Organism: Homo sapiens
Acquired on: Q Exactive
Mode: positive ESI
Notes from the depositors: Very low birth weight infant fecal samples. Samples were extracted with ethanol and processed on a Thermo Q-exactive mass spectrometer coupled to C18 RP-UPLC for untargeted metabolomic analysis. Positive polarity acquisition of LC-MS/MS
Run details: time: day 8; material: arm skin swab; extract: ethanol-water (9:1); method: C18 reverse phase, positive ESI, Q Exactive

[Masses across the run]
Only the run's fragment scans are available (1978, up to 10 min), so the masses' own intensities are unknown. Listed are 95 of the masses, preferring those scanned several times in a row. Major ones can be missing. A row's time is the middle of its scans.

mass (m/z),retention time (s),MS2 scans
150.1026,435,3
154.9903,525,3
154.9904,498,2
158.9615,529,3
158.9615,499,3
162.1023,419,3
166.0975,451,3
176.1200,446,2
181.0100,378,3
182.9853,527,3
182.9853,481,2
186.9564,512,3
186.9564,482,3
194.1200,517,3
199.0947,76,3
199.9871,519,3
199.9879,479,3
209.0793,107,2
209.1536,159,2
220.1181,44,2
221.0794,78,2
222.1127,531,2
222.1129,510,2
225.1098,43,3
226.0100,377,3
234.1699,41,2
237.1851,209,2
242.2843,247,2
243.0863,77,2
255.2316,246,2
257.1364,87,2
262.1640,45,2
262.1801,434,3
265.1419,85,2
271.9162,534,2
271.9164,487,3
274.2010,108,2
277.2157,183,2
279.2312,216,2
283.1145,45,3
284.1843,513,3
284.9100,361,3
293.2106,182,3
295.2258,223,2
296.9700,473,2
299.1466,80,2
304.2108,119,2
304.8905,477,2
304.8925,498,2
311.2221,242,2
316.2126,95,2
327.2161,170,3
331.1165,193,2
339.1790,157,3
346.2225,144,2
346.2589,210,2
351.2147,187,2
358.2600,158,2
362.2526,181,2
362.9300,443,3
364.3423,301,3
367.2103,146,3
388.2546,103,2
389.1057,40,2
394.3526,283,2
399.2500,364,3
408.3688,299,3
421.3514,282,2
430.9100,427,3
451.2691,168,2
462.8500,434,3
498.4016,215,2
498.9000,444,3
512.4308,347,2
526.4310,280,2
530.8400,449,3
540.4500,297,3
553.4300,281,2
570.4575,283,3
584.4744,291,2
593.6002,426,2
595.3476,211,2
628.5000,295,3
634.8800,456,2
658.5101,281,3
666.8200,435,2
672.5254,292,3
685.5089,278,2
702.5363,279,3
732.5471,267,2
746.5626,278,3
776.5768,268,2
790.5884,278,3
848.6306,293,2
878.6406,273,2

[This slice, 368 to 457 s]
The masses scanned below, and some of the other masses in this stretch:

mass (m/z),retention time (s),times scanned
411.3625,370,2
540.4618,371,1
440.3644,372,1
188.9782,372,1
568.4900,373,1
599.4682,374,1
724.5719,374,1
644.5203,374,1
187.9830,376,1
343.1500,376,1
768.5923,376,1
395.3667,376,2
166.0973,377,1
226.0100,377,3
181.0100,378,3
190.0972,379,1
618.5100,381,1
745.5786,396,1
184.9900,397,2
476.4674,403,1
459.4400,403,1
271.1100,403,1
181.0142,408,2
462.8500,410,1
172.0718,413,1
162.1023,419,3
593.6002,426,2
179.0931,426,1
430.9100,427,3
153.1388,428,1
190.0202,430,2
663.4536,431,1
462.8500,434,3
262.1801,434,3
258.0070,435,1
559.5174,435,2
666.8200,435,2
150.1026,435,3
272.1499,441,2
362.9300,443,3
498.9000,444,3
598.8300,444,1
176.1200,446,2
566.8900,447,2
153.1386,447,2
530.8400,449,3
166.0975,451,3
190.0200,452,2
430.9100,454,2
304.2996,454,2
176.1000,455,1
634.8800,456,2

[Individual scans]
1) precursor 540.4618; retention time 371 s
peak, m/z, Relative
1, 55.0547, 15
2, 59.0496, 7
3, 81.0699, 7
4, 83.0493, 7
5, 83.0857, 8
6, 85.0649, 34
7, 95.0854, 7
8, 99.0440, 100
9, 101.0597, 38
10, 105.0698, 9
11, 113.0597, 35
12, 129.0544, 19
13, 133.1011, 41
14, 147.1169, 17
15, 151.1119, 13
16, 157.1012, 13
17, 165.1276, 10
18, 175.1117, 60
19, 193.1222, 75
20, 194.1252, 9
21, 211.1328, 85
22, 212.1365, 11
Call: Best ion formula, uncertain: C32H62NO5+.
Assigned peaks: m/z 55.0547 C4H7+ | m/z 59.0496 C3H7O+ | m/z 81.0699 C6H9+ | m/z 83.0493 C5H7O+ | m/z 83.0857 C6H11+ | m/z 85.0649 C5H9O+ | m/z 95.0854 C7H11+ | m/z 99.0440 C5H7O2+ | m/z 101.0597 C5H9O2+ | m/z 105.0698 C8H9+ | m/z 113.0597 C6H9O2+ | m/z 129.0544 C6H9O3+ | m/z 133.1011 C10H13+ | m/z 147.1169 C11H15+ | m/z 151.1119 C10H15O+ | m/z 157.1012 C12H13+ | m/z 165.1276 C11H17O+ | m/z 175.1117 C12H15O+ | m/z 193.1222 C12H17O2+ | m/z 211.1328 C12H19O3+

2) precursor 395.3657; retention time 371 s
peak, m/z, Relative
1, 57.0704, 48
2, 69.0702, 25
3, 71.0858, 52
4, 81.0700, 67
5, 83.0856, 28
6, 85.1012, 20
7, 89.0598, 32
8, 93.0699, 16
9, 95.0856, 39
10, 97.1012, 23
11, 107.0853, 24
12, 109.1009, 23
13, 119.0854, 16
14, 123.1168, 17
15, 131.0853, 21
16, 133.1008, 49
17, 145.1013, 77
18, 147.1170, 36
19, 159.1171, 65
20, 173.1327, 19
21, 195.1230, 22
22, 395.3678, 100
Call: C29H47+; most likely C29H50O2 as [M+H-2H2O]+. No structure assigned. Likely class: Steroids and steroid derivatives.
Assigned peaks: m/z 57.0704 C4H9+ | m/z 69.0702 C5H9+ | m/z 71.0858 C5H11+ | m/z 81.0700 C6H9+ | m/z 83.0856 C6H11+ | m/z 85.1012 C6H13+ | m/z 93.0699 C7H9+ | m/z 95.0856 C7H11+ | m/z 97.1012 C7H13+ | m/z 107.0853 C8H11+ | m/z 109.1009 C8H13+ | m/z 119.0854 C9H11+ | m/z 123.1168 C9H15+ | m/z 131.0853 C10H11+ | m/z 133.1008 C10H13+ | m/z 145.1013 C11H13+ | m/z 147.1170 C11H15+ | m/z 159.1171 C12H15+ | m/z 173.1327 C13H17+ | m/z 395.3678 precursor

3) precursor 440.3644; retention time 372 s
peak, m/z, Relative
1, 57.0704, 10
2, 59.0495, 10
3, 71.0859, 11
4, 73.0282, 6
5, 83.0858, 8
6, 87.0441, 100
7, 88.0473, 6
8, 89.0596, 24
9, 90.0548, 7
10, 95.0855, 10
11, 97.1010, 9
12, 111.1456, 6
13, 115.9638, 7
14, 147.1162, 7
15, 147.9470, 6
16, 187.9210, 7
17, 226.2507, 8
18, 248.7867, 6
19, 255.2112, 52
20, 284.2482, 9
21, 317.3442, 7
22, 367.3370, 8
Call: Small ions: 147.1162 C11H15+, 97.1010 C7H13+, 95.0855 C7H11+, 90.0548 C3H8NO2+, 89.0596 C4H9O2+, 87.0441 C4H7O2+, 83.0858 C6H11+, 73.0282 C3H5O2+, 71.0859 C5H11+, 59.0495 C3H7O+, 57.0704 C4H9+. Possible markers: 89.0596 (polyethylene glycol unit).

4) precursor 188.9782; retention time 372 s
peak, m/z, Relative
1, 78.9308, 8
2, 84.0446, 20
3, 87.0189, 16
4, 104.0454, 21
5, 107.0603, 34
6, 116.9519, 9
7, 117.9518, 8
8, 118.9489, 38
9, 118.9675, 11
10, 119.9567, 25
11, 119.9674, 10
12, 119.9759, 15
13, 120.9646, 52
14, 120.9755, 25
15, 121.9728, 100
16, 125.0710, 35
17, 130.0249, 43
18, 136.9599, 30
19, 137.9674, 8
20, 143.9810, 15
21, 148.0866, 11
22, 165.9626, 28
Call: Likely inorganic or metal-containing ion. A better scan would help confirm this.

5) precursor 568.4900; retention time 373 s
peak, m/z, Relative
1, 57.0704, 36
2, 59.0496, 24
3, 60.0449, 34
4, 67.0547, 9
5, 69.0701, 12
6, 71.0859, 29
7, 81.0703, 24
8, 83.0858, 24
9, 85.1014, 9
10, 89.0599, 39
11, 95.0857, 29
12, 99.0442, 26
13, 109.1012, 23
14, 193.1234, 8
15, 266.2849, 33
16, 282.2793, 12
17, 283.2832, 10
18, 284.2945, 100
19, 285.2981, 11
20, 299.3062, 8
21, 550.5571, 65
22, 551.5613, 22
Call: Small ions: 109.1012 C8H13+, 95.0857 C7H11+, 89.0599 C4H9O2+, 85.1014 C6H13+, 83.0858 C6H11+, 81.0703 C6H9+, 71.0859 C5H11+, 69.0701 C5H9+, 67.0547 C5H7+, 60.0449 C2H6NO+, 59.0496 C3H7O+, 57.0704 C4H9+. Possible markers: 89.0599 (polyethylene glycol unit).

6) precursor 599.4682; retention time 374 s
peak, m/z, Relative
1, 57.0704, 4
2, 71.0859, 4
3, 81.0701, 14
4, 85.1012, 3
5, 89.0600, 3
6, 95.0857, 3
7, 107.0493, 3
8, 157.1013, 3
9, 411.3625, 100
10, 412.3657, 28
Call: C38H63O5+; most likely C38H62O5 as [M+H]+. No structure assigned. Likely class: Steroids and steroid derivatives.
Assigned peaks: m/z 81.0701 C6H9+ | m/z 411.3625 C29H47O+
Chance of each structure for C38H62O5 [M+H]+: CCC(CCC(C)C1CCC2C3C(=O)C=C4CC(OC(=O)CCCCCCCC(=O)O)CCC4(C)C3CCC12C)C(C)C (in silico) 13% | CCCCCCCCCCCCC=CC12C(=O)OC3(C)OC4(C)OC(=O)C(=CC1CCCCCCCCCCCC)C4C32 6% | other 81%

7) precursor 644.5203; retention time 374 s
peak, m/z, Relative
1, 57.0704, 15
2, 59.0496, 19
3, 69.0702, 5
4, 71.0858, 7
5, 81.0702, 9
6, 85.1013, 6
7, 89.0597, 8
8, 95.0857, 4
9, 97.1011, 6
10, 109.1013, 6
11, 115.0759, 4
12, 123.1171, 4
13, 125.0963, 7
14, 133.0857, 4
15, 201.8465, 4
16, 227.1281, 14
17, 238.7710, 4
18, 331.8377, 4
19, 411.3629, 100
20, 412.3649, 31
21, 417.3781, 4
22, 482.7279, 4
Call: Best ion formula, uncertain: C38H71NNaO5+. Another ion of the same compound would help confirm this.

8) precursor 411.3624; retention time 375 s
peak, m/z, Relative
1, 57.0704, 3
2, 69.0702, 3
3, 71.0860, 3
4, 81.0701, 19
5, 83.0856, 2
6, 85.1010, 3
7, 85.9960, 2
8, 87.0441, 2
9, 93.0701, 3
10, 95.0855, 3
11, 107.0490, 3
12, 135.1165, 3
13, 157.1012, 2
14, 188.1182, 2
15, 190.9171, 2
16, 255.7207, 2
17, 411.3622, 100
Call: C29H47O+; most likely C29H46O as [M+H]+. No structure assigned. Likely class: Steroids and steroid derivatives.
Assigned peaks: m/z 57.0704 C4H9+ | m/z 69.0702 C5H9+ | m/z 71.0860 C5H11+ | m/z 81.0701 C6H9+ | m/z 83.0856 C6H11+ | m/z 85.1010 C6H13+ | m/z 93.0701 C7H9+ | m/z 95.0855 C7H11+ | m/z 107.0490 C7H7O+ | m/z 135.1165 C10H15+ | m/z 157.1012 C12H13+ | m/z 411.3622 precursor
Chance of each structure: Stigmasta-3,5-dien-7-one, CCC(CCC(C)C1CCC2C3C(=O)C=C4C=CCCC4(C)C3CCC12C)C(C)C as [M+H]+ 32% | CCC(CCC(C)C1CCC2C3C(=O)C=C4CC(O)CCC4(C)C3CCC12C)C(C)C as [M+H-H2O]+ 6% | Stigmasta-4,6-dien-3-one, CCC(CCC(C)C1CCC2C3C=CC4=CC(=O)CCC4(C)C3CCC12C)C(C)C as [M+H]+ 4% | other 58%

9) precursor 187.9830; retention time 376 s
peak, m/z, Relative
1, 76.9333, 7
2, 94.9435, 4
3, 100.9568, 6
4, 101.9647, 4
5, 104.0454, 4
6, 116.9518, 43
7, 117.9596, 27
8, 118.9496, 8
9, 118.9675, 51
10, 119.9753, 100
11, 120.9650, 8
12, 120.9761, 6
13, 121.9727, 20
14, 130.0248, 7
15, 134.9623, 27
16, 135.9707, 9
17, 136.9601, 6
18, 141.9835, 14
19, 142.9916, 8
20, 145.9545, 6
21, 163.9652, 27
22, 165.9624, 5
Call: Likely inorganic or metal-containing ion.

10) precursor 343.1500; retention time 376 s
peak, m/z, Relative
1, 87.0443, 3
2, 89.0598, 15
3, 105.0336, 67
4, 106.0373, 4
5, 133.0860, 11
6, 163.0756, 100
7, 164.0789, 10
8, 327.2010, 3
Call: Small ions: 89.0598 C4H9O2+. Possible markers: 89.0598 (polyethylene glycol unit). Tentative formulas, best first: C15H23N2O7+ 0.45.

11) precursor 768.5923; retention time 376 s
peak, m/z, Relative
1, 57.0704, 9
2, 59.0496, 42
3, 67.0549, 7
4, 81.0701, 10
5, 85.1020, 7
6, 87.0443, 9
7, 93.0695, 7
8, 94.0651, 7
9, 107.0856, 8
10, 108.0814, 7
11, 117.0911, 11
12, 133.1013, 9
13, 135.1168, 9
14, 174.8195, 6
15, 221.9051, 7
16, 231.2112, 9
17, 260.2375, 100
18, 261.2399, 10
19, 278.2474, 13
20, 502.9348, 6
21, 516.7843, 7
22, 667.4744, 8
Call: A weak lead: HexCer 38:3;O3, C44H81NO9, [M+H]+. A better scan would help confirm this.
Assigned peaks: m/z 57.0704 C4H9+ | m/z 59.0496 C3H7O+ | m/z 67.0549 C5H7+ | m/z 81.0701 C6H9+ | m/z 85.1020 C6H13+ | m/z 87.0443 C4H7O2+ | m/z 93.0695 C7H9+ | m/z 94.0651 C6H8N+ | m/z 107.0856 C8H11+ | m/z 108.0814 C7H10N+ | m/z 117.0911 C6H13O2+ | m/z 133.1013 C10H13+ | m/z 135.1168 C10H15+ | m/z 231.2112 C17H27+ | m/z 260.2375 C18H30N+ | m/z 278.2474 C18H32NO+ | m/z 667.4744 C38H67O9+

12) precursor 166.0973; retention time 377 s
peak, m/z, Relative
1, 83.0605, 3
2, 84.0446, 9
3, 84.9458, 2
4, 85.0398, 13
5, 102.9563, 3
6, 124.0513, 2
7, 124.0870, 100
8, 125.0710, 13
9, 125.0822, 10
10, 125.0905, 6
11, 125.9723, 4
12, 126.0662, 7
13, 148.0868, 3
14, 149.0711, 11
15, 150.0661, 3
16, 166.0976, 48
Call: C8H12N3O+; most likely C8H11N3O as [M+H]+. No structure assigned.
Assigned peaks: m/z 84.0446 C4H6NO+ loss of C4H6N2 | m/z 85.0398 C3H5N2O+ loss of C5H7N | m/z 124.0870 C6H10N3+ loss of C2H2O | m/z 125.0710 C6H9N2O+ loss of C2H3N | m/z 126.0662 C5H8N3O+ loss of C3H4 | m/z 149.0711 C8H9N2O+ loss of NH3 | m/z 166.0976 precursor
Chance of each structure for C8H11N3O [M+H]+: N-(2,5-dimethylpyrimidin-4-yl)acetamide, CC(=O)Nc1nc(C)ncc1C (in silico) 9% | CC(=O)Nc1cnc(C)nc1C (in silico) 4% | CC(=O)Nc1nc(C)cnc1C (in silico) 4% | other 83%

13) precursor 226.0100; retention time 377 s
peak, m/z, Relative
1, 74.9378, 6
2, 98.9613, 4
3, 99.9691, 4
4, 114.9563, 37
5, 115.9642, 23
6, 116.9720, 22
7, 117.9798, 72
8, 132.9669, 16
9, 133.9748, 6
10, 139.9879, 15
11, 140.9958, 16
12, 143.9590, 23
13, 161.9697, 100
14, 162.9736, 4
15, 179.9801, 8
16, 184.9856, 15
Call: Likely inorganic or metal-containing ion.

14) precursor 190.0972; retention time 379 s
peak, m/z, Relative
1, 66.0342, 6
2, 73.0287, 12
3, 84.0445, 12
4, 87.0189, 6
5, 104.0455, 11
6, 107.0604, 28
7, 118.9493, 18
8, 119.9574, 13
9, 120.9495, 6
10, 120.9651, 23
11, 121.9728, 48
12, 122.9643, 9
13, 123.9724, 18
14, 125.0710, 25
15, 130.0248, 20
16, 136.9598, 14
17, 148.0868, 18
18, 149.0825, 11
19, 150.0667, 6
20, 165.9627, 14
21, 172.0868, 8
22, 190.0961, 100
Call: C10H12N3O+; most likely C10H11N3O as [M+H]+. No structure assigned.

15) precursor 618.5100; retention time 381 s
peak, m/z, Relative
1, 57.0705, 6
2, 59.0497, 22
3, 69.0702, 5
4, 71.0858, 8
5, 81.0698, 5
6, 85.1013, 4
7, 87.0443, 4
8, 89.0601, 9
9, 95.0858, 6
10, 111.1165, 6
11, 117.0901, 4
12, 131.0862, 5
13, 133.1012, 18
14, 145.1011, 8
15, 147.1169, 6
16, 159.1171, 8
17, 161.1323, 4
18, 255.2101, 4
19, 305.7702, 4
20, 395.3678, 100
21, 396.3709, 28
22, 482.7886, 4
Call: C38H68NO5+; most likely C38H64O5 as [M+NH4]+. No structure assigned. A better scan would help confirm this.
Assigned peaks: m/z 57.0705 C4H9+ | m/z 59.0497 C3H7O+ | m/z 69.0702 C5H9+ | m/z 71.0858 C5H11+ | m/z 81.0698 C6H9+ | m/z 85.1013 C6H13+ | m/z 95.0858 C7H11+ | m/z 111.1165 C8H15+ | m/z 131.0862 C10H11+ | m/z 133.1012 C10H13+ | m/z 145.1011 C11H13+ | m/z 147.1169 C11H15+ | m/z 159.1171 C12H15+ | m/z 161.1323 C12H17+ | m/z 255.2101 C19H27+ | m/z 395.3678 C29H47+

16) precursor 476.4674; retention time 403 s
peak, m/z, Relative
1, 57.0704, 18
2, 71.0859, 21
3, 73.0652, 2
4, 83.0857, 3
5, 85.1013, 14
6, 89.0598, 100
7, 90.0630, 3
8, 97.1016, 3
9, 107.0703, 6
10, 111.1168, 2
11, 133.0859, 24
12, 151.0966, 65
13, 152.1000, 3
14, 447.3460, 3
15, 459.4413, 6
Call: Tentatively 2-[2-(2-docosoxyethoxy)ethoxy]ethanol, CCCCCCCCCCCCCCCCCCCCCCOCCOCCOCCO or a related isomer (C28H58O4, [M+NH4]+). Likely class: Organooxygen compounds.
Assigned peaks: m/z 57.0704 C4H9+ | m/z 71.0859 C5H11+ | m/z 85.1013 C6H13+ | m/z 107.0703 C4H11O3+ | m/z 151.0966 C6H15O4+ | m/z 459.4413 C28H59O4+ loss of NH3

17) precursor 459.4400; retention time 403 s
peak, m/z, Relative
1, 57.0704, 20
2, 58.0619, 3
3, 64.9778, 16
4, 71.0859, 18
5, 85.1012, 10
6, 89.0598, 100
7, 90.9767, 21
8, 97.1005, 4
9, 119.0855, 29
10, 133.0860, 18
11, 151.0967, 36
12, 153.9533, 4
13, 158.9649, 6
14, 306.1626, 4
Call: Appears at about the same time as scan 16, and the two masses fit one molecule, C28H58O4, as [M+NH4]+ there and [M+H]+ here. So this ion is probably C28H59O4+.
Assigned peaks: m/z 57.0704 C4H9+ | m/z 71.0859 C5H11+ | m/z 85.1012 C6H13+ | m/z 119.0855 C9H11+ | m/z 151.0967 C6H15O4+
Chance of each structure for C28H58O4 [M+H]+: 2-[2-(2-docosoxyethoxy)ethoxy]ethanol, CCCCCCCCCCCCCCCCCCCCCCOCCOCCOCCO 46% | 1-[2-[2-(2-undecoxyethoxy)ethoxy]ethoxy]undecane, CCCCCCCCCCCOCCOCCOCCOCCCCCCCCCCC 13% | 1-[2-[2-(2-decoxyethoxy)ethoxy]ethoxy]dodecane, CCCCCCCCCCCCOCCOCCOCCOCCCCCCCCCC 5% | 1-[2-[2-(2-butoxyethoxy)ethoxy]ethoxy]octadecane, CCCCCCCCCCCCCCCCCCOCCOCCOCCOCCCC 4% | other 32%

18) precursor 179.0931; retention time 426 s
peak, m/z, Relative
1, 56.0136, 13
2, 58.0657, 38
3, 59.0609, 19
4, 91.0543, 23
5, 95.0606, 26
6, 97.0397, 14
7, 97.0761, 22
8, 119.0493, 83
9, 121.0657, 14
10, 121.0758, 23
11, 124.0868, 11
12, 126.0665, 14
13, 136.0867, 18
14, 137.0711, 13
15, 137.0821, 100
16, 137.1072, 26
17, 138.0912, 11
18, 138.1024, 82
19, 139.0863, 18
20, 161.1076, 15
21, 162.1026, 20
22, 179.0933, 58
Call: C8H11N4O+; most likely C8H10N4O as [M+H]+. No structure assigned. A better scan would help confirm this.
Assigned peaks: m/z 56.0136 C2H2NO+ | m/z 58.0657 C3H8N+ | m/z 59.0609 C2H7N2+ | m/z 95.0606 C5H7N2+ loss of C3H4N2O | m/z 97.0397 C4H5N2O+ loss of C4H6N2 | m/z 97.0761 C5H9N2+ loss of C3H2N2O | m/z 121.0758 C7H9N2+ loss of CH2N2O | m/z 124.0868 C6H10N3+ loss of C2HNO | m/z 126.0665 C5H8N3O+ loss of C3H3N | m/z 136.0867 C7H10N3+ loss of HNCO | m/z 137.0711 C7H9N2O+ loss of CH2N2 | m/z 137.0821 C6H9N4+ loss of C2H2O | m/z 139.0863 C7H11N2O+ loss of CN2 | m/z 179.0933 precursor

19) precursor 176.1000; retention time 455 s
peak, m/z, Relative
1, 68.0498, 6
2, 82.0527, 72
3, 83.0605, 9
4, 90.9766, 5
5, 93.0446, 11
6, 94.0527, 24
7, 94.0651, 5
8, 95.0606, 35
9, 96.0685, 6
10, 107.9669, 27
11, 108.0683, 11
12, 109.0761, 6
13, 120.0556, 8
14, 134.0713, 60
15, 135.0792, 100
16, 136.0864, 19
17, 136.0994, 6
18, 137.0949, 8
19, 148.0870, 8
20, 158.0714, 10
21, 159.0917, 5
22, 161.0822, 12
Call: Unknown.

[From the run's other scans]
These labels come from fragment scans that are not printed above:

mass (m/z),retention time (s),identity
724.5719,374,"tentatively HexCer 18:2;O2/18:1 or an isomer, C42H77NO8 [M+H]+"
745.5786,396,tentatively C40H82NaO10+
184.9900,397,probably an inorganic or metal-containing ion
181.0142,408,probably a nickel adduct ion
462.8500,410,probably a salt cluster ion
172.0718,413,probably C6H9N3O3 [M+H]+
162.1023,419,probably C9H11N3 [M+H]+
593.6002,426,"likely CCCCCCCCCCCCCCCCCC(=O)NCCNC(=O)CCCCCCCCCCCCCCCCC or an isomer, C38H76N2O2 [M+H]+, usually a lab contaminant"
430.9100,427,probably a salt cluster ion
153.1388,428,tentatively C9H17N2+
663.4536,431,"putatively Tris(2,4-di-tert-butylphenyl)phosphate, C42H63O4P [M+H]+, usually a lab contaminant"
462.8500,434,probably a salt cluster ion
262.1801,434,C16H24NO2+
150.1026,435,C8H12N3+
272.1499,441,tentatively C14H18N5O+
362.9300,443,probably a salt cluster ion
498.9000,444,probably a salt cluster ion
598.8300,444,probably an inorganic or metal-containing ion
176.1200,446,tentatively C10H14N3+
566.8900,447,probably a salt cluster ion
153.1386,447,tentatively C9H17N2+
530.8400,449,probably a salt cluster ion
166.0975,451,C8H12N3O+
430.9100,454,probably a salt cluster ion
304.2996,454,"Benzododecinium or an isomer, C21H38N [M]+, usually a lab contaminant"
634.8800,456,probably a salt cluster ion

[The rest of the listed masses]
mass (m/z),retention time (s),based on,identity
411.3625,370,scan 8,probably C29H46O [M+H]+
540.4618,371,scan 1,tentatively C32H62NO5+
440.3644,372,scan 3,no label
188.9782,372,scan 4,probably an inorganic or metal-containing ion
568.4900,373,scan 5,no label
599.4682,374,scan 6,probably C38H62O5 [M+H]+
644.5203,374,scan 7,tentatively C38H71NNaO5+
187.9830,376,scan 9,probably an inorganic or metal-containing ion
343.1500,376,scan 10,no label
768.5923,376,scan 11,"tentatively HexCer 38:3;O3, C44H81NO9 [M+H]+"
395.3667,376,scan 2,probably C29H50O2 [M+H-2H2O]+
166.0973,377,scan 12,probably C8H11N3O [M+H]+
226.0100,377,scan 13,probably an inorganic or metal-containing ion
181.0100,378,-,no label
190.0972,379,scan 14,probably C10H11N3O [M+H]+
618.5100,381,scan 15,probably C38H64O5 [M+NH4]+
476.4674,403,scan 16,"tentatively 2-[2-(2-docosoxyethoxy)ethoxy]ethanol or an isomer, C28H58O4 [M+NH4]+, usually a lab contaminant"
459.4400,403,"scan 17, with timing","probably [M+H]+ of the molecule that gives 476.4674 (tentatively 2-[2-(2-docosoxyethoxy)ethoxy]ethanol or an isomer), usually a lab contaminant"
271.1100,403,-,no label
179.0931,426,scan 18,probably C8H10N4O [M+H]+
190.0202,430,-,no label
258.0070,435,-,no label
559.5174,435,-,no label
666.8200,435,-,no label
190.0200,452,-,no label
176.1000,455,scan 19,no label

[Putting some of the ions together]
- At 403 s, 2 masses probably come from one molecule, tentatively 2-[2-(2-docosoxyethoxy)ethoxy]ethanol or an isomer (C28H58O4), usually a lab contaminant: 476.4674 [M+NH4]+ and 459.4400 [M+H]+.